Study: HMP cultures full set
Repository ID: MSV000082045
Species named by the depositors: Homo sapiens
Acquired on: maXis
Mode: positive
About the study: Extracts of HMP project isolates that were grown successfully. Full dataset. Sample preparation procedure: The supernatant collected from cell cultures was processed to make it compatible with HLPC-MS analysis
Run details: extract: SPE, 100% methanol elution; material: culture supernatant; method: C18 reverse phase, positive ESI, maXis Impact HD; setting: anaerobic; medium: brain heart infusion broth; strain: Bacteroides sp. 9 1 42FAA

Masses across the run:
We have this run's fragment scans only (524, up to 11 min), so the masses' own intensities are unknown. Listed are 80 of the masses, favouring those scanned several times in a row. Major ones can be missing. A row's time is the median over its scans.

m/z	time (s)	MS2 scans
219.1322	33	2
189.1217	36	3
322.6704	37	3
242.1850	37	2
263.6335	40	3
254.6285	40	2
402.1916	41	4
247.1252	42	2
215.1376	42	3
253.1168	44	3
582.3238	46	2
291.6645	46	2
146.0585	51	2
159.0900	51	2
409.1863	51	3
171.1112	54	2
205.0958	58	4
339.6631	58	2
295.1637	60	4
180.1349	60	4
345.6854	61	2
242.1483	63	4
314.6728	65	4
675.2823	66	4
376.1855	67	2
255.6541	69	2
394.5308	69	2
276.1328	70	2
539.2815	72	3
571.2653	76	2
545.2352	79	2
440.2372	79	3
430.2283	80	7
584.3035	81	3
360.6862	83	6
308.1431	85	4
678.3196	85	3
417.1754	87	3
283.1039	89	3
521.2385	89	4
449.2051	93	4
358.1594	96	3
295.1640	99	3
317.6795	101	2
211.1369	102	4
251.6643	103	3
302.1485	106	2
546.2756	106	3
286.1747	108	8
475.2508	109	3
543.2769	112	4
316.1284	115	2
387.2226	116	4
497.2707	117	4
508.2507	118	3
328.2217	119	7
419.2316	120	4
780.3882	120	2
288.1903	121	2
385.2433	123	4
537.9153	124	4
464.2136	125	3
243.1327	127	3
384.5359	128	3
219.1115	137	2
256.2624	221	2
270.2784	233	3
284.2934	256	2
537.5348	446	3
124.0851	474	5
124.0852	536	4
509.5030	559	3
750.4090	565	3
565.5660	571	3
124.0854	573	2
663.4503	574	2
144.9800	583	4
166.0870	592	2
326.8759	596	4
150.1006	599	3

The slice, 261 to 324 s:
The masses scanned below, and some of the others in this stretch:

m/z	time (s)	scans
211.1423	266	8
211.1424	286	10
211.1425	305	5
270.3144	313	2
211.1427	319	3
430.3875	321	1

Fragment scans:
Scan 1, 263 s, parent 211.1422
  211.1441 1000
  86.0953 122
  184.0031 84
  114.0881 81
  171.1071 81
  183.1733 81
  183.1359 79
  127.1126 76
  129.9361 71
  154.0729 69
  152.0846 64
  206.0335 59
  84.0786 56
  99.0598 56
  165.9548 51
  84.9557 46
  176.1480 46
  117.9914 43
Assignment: The ion is C11H19N2O2+. A better scan would help confirm this.

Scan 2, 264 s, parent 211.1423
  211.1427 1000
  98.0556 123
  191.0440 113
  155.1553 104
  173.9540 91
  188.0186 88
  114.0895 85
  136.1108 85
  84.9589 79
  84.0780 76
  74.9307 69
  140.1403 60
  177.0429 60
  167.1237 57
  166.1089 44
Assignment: The ion is C11H19N2O2+. A better scan would help confirm this.

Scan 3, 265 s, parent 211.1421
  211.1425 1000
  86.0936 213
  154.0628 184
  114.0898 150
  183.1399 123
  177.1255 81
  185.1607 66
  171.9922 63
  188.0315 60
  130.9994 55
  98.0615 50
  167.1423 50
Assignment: The ion is C11H19N2O2+. A better scan would help confirm this.

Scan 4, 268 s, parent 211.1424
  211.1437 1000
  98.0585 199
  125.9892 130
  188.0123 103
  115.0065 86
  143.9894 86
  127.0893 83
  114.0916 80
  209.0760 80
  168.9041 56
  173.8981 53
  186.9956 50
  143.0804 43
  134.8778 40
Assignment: The ion is C11H19N2O2+. A better scan would help confirm this.

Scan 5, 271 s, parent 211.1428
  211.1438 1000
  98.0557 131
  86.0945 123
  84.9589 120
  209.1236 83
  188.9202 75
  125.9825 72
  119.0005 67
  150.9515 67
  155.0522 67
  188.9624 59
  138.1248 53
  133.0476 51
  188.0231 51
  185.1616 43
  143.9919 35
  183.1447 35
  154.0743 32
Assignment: The ion is C11H19N2O2+. A better scan would help confirm this.

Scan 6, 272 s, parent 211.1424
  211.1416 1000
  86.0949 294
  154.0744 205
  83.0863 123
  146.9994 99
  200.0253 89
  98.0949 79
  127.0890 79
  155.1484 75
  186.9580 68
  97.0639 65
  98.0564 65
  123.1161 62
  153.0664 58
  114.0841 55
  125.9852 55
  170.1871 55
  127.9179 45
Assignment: [M+H]+ of C11H18N2O2; a weak lead is Cyclo(proline-leucine), CC(C)CC1NC(=O)C2CCCN2C1=O or something close to it. (p = 0.55). Class: Carboxylic acids and derivatives. A better scan would help confirm this.
Annotated peaks:
211.1416 precursor
154.0744 C7H10N2O2+•
153.0664 C7H9N2O2+ (loss of C4H10)
123.1161 C9H15+ (loss of C2H4N2O2)
97.0639 C6H9O+ (loss of C5H10N2O)
86.0949 C5H12N+ (loss of C6H7NO2)
83.0863 C6H11+ (loss of C5H8N2O2)
Possible structures for C11H18N2O2 [M+H]+ (probability):
Cyclo(proline-leucine), CC(C)CC1NC(=O)C2CCCN2C1=O, p=0.31
none of these, p=0.69

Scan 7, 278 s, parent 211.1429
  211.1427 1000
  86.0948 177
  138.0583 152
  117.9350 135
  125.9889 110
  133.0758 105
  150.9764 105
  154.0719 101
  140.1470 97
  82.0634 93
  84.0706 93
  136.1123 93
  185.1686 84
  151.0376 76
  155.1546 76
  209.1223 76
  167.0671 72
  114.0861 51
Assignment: The ion is C11H19N2O2+. A better scan would help confirm this.

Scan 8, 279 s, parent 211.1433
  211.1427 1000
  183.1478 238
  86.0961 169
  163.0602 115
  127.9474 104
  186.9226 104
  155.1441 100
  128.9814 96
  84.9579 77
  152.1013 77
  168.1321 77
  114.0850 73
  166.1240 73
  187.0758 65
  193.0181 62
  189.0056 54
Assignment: Likely formula C11H18N2O2 ([M+H]+, ion C11H19N2O2+).

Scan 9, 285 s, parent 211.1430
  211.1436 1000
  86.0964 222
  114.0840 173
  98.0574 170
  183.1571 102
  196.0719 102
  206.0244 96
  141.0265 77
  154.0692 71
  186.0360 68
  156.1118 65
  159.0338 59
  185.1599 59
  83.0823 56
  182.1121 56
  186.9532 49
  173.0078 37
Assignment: The ion is C11H19N2O2+. A better scan would help confirm this.

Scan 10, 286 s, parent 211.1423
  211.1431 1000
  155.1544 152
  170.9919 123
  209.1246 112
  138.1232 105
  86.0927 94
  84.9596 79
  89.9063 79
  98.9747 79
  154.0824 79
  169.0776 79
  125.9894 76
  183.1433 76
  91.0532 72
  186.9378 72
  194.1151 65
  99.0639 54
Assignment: The ion is C11H19N2O2+. A better scan would help confirm this.

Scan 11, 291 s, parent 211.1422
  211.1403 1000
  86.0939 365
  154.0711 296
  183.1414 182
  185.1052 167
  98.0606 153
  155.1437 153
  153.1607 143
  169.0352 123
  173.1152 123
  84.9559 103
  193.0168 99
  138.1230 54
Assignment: No confident match or formula.

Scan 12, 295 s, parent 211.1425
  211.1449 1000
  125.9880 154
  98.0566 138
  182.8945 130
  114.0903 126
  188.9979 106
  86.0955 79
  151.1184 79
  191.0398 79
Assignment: The ion is C11H19N2O2+. A better scan would help confirm this.

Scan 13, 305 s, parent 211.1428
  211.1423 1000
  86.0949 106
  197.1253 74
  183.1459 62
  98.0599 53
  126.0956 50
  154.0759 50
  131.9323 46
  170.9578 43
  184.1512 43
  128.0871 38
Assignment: The ion is C11H19N2O2+. A better scan would help confirm this.

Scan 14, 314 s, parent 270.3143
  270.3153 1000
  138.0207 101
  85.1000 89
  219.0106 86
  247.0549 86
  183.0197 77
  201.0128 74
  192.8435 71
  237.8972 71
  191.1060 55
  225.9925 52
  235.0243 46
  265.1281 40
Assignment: The ion is C18H40N+. A better scan would help confirm this.

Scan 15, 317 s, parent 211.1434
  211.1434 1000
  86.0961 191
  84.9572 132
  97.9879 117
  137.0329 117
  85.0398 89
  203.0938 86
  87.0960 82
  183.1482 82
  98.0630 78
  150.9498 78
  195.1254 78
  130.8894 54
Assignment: Likely formula C11H18N2O2 ([M+H]+, ion C11H19N2O2+).

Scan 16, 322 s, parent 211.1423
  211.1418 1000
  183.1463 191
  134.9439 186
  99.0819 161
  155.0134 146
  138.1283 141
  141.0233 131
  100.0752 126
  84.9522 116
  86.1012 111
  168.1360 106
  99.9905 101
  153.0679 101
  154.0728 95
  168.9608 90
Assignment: The ion is C11H19N2O2+. A better scan would help confirm this.

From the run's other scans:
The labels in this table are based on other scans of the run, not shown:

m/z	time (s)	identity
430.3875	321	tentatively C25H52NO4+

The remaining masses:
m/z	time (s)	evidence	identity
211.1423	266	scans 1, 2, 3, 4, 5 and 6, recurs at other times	tentatively Cyclo(proline-leucine) or an isomer, C11H18N2O2 [M+H]+ (perhaps background, or a peak's tail)
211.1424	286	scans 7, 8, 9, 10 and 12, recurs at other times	probably C11H18N2O2 [M+H]+ (perhaps background, or a peak's tail)
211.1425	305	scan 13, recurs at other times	probably C11H19N2O2+ (perhaps background, or a peak's tail)
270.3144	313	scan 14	probably C18H40N+
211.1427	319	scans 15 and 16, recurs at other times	probably C11H18N2O2 [M+H]+ (perhaps background, or a peak's tail)